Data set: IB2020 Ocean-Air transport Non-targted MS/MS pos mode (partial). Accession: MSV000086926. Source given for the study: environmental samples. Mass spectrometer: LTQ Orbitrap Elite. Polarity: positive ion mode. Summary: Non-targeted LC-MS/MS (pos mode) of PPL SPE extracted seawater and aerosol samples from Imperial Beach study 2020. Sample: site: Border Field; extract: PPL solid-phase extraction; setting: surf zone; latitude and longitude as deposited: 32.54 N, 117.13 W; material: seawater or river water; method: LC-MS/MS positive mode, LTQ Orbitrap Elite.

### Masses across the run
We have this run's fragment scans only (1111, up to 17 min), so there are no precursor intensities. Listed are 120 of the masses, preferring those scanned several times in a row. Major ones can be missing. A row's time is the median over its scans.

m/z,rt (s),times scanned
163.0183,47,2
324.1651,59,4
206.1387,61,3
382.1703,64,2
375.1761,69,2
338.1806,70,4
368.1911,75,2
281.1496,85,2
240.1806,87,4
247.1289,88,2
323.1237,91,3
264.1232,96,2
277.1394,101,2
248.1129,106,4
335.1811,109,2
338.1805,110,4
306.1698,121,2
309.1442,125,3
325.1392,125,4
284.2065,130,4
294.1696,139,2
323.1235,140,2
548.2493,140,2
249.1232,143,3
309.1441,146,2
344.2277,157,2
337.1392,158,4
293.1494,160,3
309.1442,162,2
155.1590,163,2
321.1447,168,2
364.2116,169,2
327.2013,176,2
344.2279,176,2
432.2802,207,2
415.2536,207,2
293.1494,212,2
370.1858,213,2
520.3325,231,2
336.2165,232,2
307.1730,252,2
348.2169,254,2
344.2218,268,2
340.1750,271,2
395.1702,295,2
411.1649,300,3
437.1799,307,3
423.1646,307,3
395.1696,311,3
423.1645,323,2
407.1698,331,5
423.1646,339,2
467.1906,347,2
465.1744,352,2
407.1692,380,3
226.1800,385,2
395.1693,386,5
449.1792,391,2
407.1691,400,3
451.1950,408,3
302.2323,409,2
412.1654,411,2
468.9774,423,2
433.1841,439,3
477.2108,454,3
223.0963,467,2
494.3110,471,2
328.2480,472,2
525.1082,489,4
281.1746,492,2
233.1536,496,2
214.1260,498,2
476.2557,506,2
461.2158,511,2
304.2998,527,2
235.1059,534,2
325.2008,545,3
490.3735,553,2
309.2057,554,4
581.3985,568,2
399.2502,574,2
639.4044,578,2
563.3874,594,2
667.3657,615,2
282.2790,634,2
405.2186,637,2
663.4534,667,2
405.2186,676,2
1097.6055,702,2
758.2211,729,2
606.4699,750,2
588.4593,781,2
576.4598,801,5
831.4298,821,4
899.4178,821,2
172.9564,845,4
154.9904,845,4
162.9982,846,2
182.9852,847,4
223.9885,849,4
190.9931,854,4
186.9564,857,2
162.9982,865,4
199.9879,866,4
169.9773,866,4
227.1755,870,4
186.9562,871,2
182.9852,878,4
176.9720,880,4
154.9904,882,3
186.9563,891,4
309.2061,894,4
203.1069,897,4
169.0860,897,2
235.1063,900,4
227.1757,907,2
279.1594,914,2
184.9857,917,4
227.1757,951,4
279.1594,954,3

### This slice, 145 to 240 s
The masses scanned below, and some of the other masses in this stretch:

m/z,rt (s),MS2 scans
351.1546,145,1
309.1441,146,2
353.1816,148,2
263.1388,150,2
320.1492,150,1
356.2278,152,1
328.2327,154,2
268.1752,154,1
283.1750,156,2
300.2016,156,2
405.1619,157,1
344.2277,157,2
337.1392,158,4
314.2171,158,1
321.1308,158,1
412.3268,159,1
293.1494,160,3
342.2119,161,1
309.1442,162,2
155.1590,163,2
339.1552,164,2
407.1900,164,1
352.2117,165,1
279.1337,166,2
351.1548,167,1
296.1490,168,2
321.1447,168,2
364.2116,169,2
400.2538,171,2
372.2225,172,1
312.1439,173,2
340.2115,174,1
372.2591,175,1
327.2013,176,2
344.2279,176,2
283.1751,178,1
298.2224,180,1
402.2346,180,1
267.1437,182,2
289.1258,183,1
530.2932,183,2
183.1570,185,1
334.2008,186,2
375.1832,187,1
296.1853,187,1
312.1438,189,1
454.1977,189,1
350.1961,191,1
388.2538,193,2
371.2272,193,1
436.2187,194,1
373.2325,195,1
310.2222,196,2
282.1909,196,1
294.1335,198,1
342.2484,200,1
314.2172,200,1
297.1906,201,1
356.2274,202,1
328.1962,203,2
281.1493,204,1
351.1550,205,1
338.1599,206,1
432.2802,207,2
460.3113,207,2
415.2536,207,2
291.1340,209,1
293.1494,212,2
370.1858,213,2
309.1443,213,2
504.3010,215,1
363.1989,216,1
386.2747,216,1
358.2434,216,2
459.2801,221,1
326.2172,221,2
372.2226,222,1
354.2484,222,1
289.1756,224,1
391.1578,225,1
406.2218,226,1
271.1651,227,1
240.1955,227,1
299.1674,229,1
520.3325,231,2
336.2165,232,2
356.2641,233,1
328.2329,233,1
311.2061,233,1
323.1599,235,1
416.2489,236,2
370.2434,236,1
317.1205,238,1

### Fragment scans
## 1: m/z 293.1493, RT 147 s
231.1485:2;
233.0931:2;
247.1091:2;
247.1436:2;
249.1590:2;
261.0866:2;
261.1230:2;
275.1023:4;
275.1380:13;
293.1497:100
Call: Tentatively Epiderstatin, CC1CC(C)C(O)=NC1=CC(=O)CC1CC(=O)N=C(O)C1 (C15H20N2O4, [M+H]+).
Structure candidates for C15H20N2O4 [M+H]+, most likely first: Epiderstatin, CC1CC(C)C(O)=NC1=CC(=O)CC1CC(=O)N=C(O)C1: 0.55 | CC1(C)CC(=N)C(=C(O)CC2CC(=O)NC(=O)C2)C(=O)C1: 0.03 | something else: 0.42
Fragment ions: 231.1485 = C14H19N2O+ | 247.1436 = C14H19N2O2+ | 249.1590 = C14H21N2O2+ | 261.1230 = C14H17N2O3+ | 275.1380 = C15H19N2O3+ | 293.1497 = precursor

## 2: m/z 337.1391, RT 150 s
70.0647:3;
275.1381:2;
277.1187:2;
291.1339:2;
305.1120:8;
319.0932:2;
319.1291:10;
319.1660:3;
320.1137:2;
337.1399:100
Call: Tentative composition C16H21N2O6+.

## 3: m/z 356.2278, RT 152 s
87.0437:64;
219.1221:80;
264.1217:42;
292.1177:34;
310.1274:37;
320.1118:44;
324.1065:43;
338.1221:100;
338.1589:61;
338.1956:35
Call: Tentative composition C15H34NO8+. Another ion of the same compound would help confirm this.

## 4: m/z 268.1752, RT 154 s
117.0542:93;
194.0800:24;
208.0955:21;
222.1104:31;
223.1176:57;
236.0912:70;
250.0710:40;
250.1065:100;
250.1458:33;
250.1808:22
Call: Composition C11H26NO6+; not identified further. This scan alone may not settle the call.

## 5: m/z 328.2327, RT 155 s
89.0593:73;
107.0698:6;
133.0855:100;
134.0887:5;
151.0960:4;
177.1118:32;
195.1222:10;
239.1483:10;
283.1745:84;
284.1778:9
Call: C14H34NO7+; most likely C14H30O7 as [M+NH4]+. No structure assigned. Likely class: Organooxygen compounds.
Structure candidates for C14H30O7 [M+NH4]+, most likely first: CCOCCOCCOCCOCCOCCOCCO: 0.61 | something else: 0.39
Fragment ions: 89.0593 = C4H9O2+ | 107.0698 = C4H11O3+ | 133.0855 = C6H13O3+ | 177.1118 = C8H17O4+ | 195.1222 = C8H19O5+ | 239.1483 = C10H23O6+ | 283.1745 = C12H27O7+

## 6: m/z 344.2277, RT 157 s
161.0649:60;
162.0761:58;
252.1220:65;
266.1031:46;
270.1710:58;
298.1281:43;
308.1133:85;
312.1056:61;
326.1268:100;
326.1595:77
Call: Tentative composition C14H34NO8+. This scan alone may not settle the call.

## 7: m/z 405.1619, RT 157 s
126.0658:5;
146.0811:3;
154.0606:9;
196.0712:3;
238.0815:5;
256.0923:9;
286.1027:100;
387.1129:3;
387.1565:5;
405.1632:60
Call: Fragments with one fitting formula: 154.0606 C6H8N3O2+. Ranked ion formulas (unconfirmed): C15H25N4O9+, score 0.09.

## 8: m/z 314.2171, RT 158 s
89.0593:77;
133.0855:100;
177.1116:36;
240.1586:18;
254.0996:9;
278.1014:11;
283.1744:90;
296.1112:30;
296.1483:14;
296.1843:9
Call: C13H32NO7+; most likely C13H28O7 as [M+NH4]+. No structure assigned.
Structure candidates for C13H28O7 [M+NH4]+, most likely first: hexaethylene glycol monomethyl ether, COCCOCCOCCOCCOCCOCCO: 0.34 | OCCCOCCOCCOCCOCCOCCO: 0.07 | something else: 0.59
Fragment ions: 89.0593 = C4H9O2+ | 133.0855 = C6H13O3+ | 283.1744 = C12H27O7+

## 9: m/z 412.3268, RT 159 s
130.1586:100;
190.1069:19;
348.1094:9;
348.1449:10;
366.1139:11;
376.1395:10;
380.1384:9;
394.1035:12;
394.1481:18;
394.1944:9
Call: Fragments with one fitting formula: 130.1586 C8H20N+.

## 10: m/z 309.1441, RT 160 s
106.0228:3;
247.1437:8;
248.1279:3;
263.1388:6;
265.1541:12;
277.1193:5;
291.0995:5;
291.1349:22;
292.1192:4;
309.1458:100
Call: Neutral losses: CO2 to 265.1541, CH2O2 to 263.1388.

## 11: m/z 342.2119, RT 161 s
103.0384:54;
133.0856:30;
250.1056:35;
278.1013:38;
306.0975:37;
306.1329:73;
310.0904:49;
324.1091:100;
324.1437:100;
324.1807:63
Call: Tentative composition C14H32NO8+.

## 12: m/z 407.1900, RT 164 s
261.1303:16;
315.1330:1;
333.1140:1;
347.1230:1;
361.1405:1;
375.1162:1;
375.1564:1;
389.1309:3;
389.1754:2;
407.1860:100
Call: Tentative composition C16H32NaO10+. This scan alone may not settle the call.
Fragment ions: 261.1303 = C10H22NaO6+ | 333.1140 = C12H22NaO9+ | 407.1860 = precursor

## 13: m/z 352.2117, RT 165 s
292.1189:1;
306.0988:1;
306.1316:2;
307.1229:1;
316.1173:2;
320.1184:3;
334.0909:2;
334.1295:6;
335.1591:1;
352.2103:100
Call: Tentative composition C19H30NO5+. This spectrum alone may not be enough to confirm it.

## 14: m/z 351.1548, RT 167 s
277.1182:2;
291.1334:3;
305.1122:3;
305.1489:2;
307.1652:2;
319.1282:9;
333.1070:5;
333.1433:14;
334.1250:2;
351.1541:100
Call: Tentative composition C17H23N2O6+.
Fragment ions: 277.1182 = C14H17N2O4+ | 291.1334 = C15H19N2O4+ | 305.1122 = C15H17N2O5+ | 305.1489 = C16H21N2O4+ | 319.1282 = C16H19N2O5+ | 333.1433 = C17H21N2O5+ | 351.1541 = precursor

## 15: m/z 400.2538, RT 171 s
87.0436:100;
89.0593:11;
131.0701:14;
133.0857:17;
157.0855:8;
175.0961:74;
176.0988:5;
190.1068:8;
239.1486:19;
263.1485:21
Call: C17H38NO9+; most likely C17H34O9 as [M+NH4]+. No structure assigned.
Fragment ions: 87.0436 = C4H7O2+ | 89.0593 = C4H9O2+ | 131.0701 = C6H11O3+ | 133.0857 = C6H13O3+ | 157.0855 = C8H13O3+ | 175.0961 = C8H15O4+ | 190.1068 = C8H16NO4+ | 239.1486 = C10H23O6+

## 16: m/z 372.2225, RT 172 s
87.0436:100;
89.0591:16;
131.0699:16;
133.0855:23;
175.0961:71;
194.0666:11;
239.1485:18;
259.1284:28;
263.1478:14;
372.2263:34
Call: C15H34NO9+; most likely C15H30O9 as [M+NH4]+. No structure assigned.
Structure candidates for C15H30O9 [M+NH4]+, most likely first: O=C(O)CCOCCOCCOCCOCCOCCOCCO: 0.33 | something else: 0.67
Fragment ions: 87.0436 = C4H7O2+ | 89.0591 = C4H9O2+ | 131.0699 = C6H11O3+ | 133.0855 = C6H13O3+ | 175.0961 = C8H15O4+ | 239.1485 = C10H23O6+ | 263.1478 = C12H23O6+

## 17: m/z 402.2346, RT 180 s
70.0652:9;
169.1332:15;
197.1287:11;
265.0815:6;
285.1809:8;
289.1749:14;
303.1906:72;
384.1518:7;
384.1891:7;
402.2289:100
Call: C17H32N5O6+; most likely C17H31N5O6 as [M+H]+. No structure assigned. Likely class: Polypeptides. This scan alone may not settle the call.
Structure candidates for C17H31N5O6 [M+H]+, most likely first: COC(=O)C(CC(C)C)NC(=O)C(CCC(N)=O)NC(=O)C(N)CCC(N)=O (in silico): 0.07 | CCC(C)C(NC(=O)C(CCC(N)=O)NC(=O)C(N)CCC(N)=O)C(=O)OC (in silico): 0.04 | something else: 0.89
Fragment ions: 70.0652 = C4H8N+ | 169.1332 = C9H17N2O+ | 197.1287 = C10H17N2O2+ | 289.1749 = C13H25N2O5+ | 303.1906 = C14H27N2O5+ | 402.2289 = precursor

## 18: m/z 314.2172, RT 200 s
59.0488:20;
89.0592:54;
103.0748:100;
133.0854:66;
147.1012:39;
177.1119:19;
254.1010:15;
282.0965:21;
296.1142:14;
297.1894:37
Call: Composition C13H32NO7+; not identified further. Another ion of the same compound would help confirm this.
Fragment ions: 59.0488 = C3H7O+ | 89.0592 = C4H9O2+ | 103.0748 = C5H11O2+ | 133.0854 = C6H13O3+ | 147.1012 = C7H15O3+ | 297.1894 = C13H29O7+

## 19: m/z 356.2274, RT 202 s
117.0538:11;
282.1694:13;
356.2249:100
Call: Composition C15H34NO8+; not identified further. This scan alone may not settle the call.

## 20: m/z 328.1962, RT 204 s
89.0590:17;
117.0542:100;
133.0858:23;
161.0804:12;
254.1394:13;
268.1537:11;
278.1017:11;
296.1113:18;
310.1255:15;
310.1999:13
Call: C13H30NO8+; most likely C13H26O8 as [M+NH4]+. No structure assigned. This scan alone may not settle the call.
Fragment ions: 89.0590 = C4H9O2+ | 117.0542 = C5H9O3+ | 133.0858 = C6H13O3+ | 161.0804 = C7H13O4+

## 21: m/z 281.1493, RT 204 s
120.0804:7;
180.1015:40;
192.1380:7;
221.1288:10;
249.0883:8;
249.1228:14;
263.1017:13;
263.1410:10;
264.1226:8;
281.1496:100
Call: C14H21N2O4+; most likely C14H20N2O4 as [M+H]+. No structure assigned. Likely class: Carboxylic acids and derivatives.
Structure candidates for C14H20N2O4 [M+H]+, most likely first: COC(=O)C(Cc1ccccc1)NC(=O)C(N)C(C)O (in silico): 0.15 | something else: 0.85
Fragment ions: 120.0804 = C8H10N+ | 180.1015 = C10H14NO2+ | 192.1380 = C12H18NO+ | 249.1228 = C13H17N2O3+ | 264.1226 = C14H18NO4+ | 281.1496 = precursor

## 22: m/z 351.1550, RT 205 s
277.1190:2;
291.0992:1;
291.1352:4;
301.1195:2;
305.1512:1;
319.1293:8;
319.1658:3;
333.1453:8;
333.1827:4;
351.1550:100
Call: Reads as metal adduct ion.

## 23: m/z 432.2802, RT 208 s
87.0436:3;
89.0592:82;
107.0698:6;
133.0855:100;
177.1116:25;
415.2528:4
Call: [M+NH4]+ of C18H38O10, probably Nonaethylene glycol, OCCOCCOCCOCCOCCOCCOCCOCCOCCO. Likely class: Organooxygen compounds.
Structure candidates for C18H38O10 [M+NH4]+, most likely first: Nonaethylene glycol, OCCOCCOCCOCCOCCOCCOCCOCCOCCO: 0.88 | something else: 0.12
Fragment ions: 89.0592 = C4H9O2+ (piece *CCOCCO) | 107.0698 = C4H11O3+ (piece *OCCOCCO) | 133.0855 = C6H13O3+ (piece *CCOCCOCCO) | 177.1116 = C8H17O4+ (piece *CCOCCOCCOCCO) | 415.2528 = C18H39O10+

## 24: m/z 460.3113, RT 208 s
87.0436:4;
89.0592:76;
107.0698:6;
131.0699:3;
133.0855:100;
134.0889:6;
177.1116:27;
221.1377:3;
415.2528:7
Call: Tentatively PEG-10EO, CCOCCOCCOCCOCCOCCOCCOCCOCCOCCO (C20H42O10, [M+NH4]+). Likely class: Organooxygen compounds.
Structure candidates for C20H42O10 [M+NH4]+, most likely first: PEG-10EO, CCOCCOCCOCCOCCOCCOCCOCCOCCOCCO: 0.55 | something else: 0.45
Fragment ions: 87.0436 = C4H7O2+ | 89.0592 = C4H9O2+ | 107.0698 = C4H11O3+ | 133.0855 = C6H13O3+ | 177.1116 = C8H17O4+ | 415.2528 = C18H39O10+

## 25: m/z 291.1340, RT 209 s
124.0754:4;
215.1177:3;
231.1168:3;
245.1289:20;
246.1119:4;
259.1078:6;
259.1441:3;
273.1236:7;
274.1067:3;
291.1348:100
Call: Neutral losses: H2O to 273.1236, CH4O to 259.1078, CH3NO to 246.1119, CH2O2 to 245.1289. Fragments with one fitting formula: 124.0754 C7H10NO+.

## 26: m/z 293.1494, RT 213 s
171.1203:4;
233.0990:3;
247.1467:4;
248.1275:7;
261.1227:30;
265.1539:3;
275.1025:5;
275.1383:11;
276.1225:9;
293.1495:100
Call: C15H21N2O4+; most likely C15H20N2O4 as [M+H]+. No structure assigned.
Structure candidates for C15H20N2O4 [M+H]+, most likely first: Bripiodionen, CC(C)C1OC(=C2C(=O)C(CC(N)=O)N=C2O)C=CC1C: 0.12 | Epiderstatin, CC1CC(C)C(O)=NC1=CC(=O)CC1CC(=O)N=C(O)C1: 0.09 | something else: 0.79
Fragment ions: 248.1275 = C14H18NO3+ | 261.1227 = C14H17N2O3+ | 265.1539 = C14H21N2O3+ | 275.1383 = C15H19N2O3+ | 276.1225 = C15H18NO4+ | 293.1495 = precursor

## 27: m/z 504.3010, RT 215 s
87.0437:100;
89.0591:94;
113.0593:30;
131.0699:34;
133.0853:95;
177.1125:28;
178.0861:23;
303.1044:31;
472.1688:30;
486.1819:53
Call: Composition C21H46NO12+; not identified further. This scan alone may not settle the call.
Fragment ions: 87.0437 = C4H7O2+ | 89.0591 = C4H9O2+ | 113.0593 = C6H9O2+ | 131.0699 = C6H11O3+ | 133.0853 = C6H13O3+ | 178.0861 = C10H12NO2+

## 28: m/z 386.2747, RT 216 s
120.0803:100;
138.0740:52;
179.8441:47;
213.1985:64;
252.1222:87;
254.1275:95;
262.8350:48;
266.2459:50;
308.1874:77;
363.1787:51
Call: Composition C17H40NO8+; not identified further. This scan alone may not settle the call.

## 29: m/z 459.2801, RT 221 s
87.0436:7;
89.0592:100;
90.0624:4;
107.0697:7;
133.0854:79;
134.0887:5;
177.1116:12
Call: Tentatively decaethylene glycol, OCCOCCOCCOCCOCCOCCOCCOCCOCCOCCO (C20H42O11, [M+H]+). Likely class: Organooxygen compounds.
Structure candidates for C20H42O11 [M+H]+, most likely first: decaethylene glycol, OCCOCCOCCOCCOCCOCCOCCOCCOCCOCCO: 0.70 | something else: 0.30
Fragment ions: 87.0436 = C4H7O2+ | 89.0592 = C4H9O2+ | 107.0697 = C4H11O3+ | 133.0854 = C6H13O3+ | 177.1116 = C8H17O4+

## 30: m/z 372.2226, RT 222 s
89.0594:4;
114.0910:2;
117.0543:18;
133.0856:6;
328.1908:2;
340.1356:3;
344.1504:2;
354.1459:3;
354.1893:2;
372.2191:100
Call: Fragments with one fitting formula: 133.0856 C6H13O3+, 117.0543 C5H9O3+, 114.0910 C6H12NO+, 89.0594 C4H9O2+. Commonly read as 133.0856 (polyethylene glycol unit), 89.0594 (polyethylene glycol unit), though other structures fit. Ranked ion formulas (unconfirmed): C15H34NO9+, score 0.19.

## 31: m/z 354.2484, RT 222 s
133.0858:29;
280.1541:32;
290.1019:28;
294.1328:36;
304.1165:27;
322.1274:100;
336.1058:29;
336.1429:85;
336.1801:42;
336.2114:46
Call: Tentative composition C16H36NO7+. Another ion of the same compound would help confirm this.

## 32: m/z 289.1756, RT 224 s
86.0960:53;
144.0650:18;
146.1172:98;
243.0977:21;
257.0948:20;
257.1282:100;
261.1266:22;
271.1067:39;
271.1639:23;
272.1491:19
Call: Tentative composition C13H25N2O5+. Another ion of the same compound would help confirm this.

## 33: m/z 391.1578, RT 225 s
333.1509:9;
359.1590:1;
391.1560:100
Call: Tentative composition C15H28NaO10+.
Fragment ions: 333.1509 = C13H26NaO8+ | 391.1560 = precursor

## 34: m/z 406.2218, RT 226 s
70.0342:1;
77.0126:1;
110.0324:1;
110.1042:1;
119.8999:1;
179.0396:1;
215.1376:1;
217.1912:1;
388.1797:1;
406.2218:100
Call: Tentative composition C22H32NO6+. This scan alone may not settle the call.

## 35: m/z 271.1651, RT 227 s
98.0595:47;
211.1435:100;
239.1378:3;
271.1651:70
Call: Tentative composition C13H23N2O4+. Likely class: Carboxylic acids and derivatives.
Fragment ions: 98.0595 = C5H8NO+ | 211.1435 = C11H19N2O2+ | 271.1651 = precursor

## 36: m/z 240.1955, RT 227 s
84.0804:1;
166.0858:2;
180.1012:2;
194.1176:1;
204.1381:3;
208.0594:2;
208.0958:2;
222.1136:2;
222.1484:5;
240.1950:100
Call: Tentative composition C14H26NO2+. This spectrum alone may not be enough to confirm it.

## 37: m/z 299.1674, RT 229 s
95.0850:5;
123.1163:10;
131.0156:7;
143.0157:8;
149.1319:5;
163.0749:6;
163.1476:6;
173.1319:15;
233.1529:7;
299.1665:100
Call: Tentative composition C16H27O3S+.
Fragment ions: 95.0850 = C7H11+ | 123.1163 = C9H15+ | 131.0156 = C5H7O2S+ | 143.0157 = C6H7O2S+ | 149.1319 = C11H17+ | 163.0749 = C10H11O2+ | 163.1476 = C12H19+ | 173.1319 = C13H17+ | 233.1529 = C15H21O2+ | 299.1665 = precursor

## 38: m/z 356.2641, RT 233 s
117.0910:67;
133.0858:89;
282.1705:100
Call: C16H38NO7+; most likely C16H34O7 as [M+NH4]+. No structure assigned. Likely class: Organooxygen compounds. This scan alone may not settle the call.
Fragment ions: 117.0910 = C6H13O2+ | 133.0858 = C6H13O3+

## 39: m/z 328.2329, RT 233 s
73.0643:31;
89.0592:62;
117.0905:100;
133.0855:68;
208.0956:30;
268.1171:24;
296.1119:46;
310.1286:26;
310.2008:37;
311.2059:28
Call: Tentative composition C14H34NO7+. This scan alone may not settle the call.

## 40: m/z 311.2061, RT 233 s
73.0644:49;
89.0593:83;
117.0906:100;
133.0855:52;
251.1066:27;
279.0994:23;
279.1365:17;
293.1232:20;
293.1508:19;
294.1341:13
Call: Ranked ion formulas (unconfirmed): C14H31O7+, score 0.52. If right, neutral C14H30O7, [M+H]+. If C14H31O7+: assigned product ions: 133.0855 C6H13O3+, 117.0906 C6H13O2+, 89.0593 C4H9O2+, 73.0644 C4H9O+.

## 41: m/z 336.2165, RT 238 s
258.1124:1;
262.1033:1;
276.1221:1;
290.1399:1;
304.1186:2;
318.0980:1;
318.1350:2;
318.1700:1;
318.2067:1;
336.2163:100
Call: Likely calcium adduct ion: CaC13H34N3O4+.

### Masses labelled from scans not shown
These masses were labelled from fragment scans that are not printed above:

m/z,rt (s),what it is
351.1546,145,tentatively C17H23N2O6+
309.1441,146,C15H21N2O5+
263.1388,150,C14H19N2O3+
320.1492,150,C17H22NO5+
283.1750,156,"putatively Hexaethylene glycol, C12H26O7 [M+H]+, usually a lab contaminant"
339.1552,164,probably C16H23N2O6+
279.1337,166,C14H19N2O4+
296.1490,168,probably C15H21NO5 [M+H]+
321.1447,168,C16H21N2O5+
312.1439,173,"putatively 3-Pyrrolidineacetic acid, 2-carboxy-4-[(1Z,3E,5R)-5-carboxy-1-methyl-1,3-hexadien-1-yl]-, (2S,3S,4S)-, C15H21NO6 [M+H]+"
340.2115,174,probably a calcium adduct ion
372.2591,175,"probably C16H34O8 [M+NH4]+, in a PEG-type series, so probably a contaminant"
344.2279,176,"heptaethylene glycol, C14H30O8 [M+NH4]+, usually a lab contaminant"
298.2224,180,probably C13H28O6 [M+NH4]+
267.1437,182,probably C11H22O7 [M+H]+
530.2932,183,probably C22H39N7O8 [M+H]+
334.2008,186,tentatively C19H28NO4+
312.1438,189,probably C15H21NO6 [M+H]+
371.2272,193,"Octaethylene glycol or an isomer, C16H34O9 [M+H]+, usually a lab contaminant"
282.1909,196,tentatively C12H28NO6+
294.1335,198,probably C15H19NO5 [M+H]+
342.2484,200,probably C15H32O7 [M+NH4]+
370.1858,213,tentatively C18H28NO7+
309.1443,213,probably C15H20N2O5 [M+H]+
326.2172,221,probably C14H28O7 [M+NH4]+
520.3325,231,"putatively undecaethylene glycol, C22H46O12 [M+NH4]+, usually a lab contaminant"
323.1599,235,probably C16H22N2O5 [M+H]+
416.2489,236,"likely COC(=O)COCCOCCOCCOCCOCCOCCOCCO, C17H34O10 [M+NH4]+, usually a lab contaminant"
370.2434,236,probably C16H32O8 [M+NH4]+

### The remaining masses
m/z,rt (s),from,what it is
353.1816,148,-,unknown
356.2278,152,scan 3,tentatively C15H34NO8+
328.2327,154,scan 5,"probably C14H30O7 [M+NH4]+, in a PEG-type series, so probably a contaminant"
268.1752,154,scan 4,probably C11H26NO6+
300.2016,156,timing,"probably [M+NH4]+ of the molecule that gives 283.1750 (putatively Hexaethylene glycol), usually a lab contaminant"
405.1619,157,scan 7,unknown
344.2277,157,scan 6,tentatively C14H34NO8+
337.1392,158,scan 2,tentatively C16H21N2O6+
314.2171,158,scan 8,probably C13H28O7 [M+NH4]+
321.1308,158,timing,"probably [M+K]+ of the molecule that gives 283.1750 (putatively Hexaethylene glycol), usually a lab contaminant"
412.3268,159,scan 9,unknown
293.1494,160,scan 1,"tentatively Epiderstatin, C15H20N2O4 [M+H]+"
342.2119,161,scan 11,tentatively C14H32NO8+
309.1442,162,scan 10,unknown
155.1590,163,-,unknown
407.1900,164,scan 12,tentatively C16H32NaO10+
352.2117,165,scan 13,tentatively C19H30NO5+
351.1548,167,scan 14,tentatively C17H23N2O6+
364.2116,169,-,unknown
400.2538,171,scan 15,probably C17H34O9 [M+NH4]+
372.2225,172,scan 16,"probably C15H30O9 [M+NH4]+, in a PEG-type series, so probably a contaminant"
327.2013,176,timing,"probably [M+H]+ of the molecule that gives 344.2279 (heptaethylene glycol), usually a lab contaminant"
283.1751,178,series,"probably a PEG-type polymer or detergent, one of a series 44.026 Da apart in neutral mass"
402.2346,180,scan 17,probably C17H31N5O6 [M+H]+
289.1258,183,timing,probably [M+Na]+ of the molecule that gives 267.1437 (C11H22O7)
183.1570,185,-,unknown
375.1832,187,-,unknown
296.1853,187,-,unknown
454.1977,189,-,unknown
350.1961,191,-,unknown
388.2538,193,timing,"probably [M+NH4]+ of the molecule that gives 371.2272 (Octaethylene glycol or an isomer), usually a lab contaminant"
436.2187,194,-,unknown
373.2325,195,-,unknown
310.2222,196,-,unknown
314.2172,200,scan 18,probably C13H32NO7+
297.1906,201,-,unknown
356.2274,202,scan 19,probably C15H34NO8+
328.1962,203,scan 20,"probably C13H26O8 [M+NH4]+, in a PEG-type series, so probably a contaminant"
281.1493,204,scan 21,probably C14H20N2O4 [M+H]+
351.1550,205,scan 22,probably a metal adduct ion
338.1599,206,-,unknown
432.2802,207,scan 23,"likely Nonaethylene glycol, C18H38O10 [M+NH4]+, usually a lab contaminant"
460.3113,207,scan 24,"tentatively PEG-10EO, C20H42O10 [M+NH4]+, usually a lab contaminant"
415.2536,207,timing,"probably [M+H]+ of the molecule that gives 432.2802 (likely Nonaethylene glycol), usually a lab contaminant"
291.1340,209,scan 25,unknown
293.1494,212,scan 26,probably C15H20N2O4 [M+H]+
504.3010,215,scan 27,"probably C21H46NO12+, in a PEG-type series, so probably a contaminant"
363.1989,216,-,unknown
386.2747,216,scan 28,probably C17H40NO8+
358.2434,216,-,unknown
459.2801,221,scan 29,"tentatively decaethylene glycol, C20H42O11 [M+H]+, usually a lab contaminant"
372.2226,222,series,"probably a PEG-type polymer or detergent, one of a series 44.026 Da apart in neutral mass"
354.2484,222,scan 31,tentatively C16H36NO7+
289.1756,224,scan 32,tentatively C13H25N2O5+
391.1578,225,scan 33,tentatively C15H28NaO10+
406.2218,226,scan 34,tentatively C22H32NO6+
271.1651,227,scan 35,tentatively C13H23N2O4+
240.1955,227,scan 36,tentatively C14H26NO2+
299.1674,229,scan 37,tentatively C16H27O3S+
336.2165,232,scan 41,probably a calcium adduct ion
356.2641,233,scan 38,probably C16H34O7 [M+NH4]+
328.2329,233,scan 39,tentatively C14H34NO7+
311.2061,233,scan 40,unknown
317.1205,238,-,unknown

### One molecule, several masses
- At 156 s, 3 masses probably come from one molecule, putatively Hexaethylene glycol (C12H26O7), usually a lab contaminant: 283.1750 [M+H]+, 300.2016 [M+NH4]+ and 321.1308 [M+K]+.
- At 176 s, 2 masses probably come from one molecule, heptaethylene glycol (C14H30O8), usually a lab contaminant: 344.2279 [M+NH4]+ and 327.2013 [M+H]+.
- At 182 s, 2 masses probably come from one molecule, C11H22O7: 267.1437 [M+H]+ and 289.1258 [M+Na]+.
- At 193 s, 2 masses probably come from one molecule, Octaethylene glycol or an isomer (C16H34O9), usually a lab contaminant: 371.2272 [M+H]+ and 388.2538 [M+NH4]+.
- At 207 s, 2 masses probably come from one molecule, likely Nonaethylene glycol (C18H38O10), usually a lab contaminant: 432.2802 [M+NH4]+ and 415.2536 [M+H]+.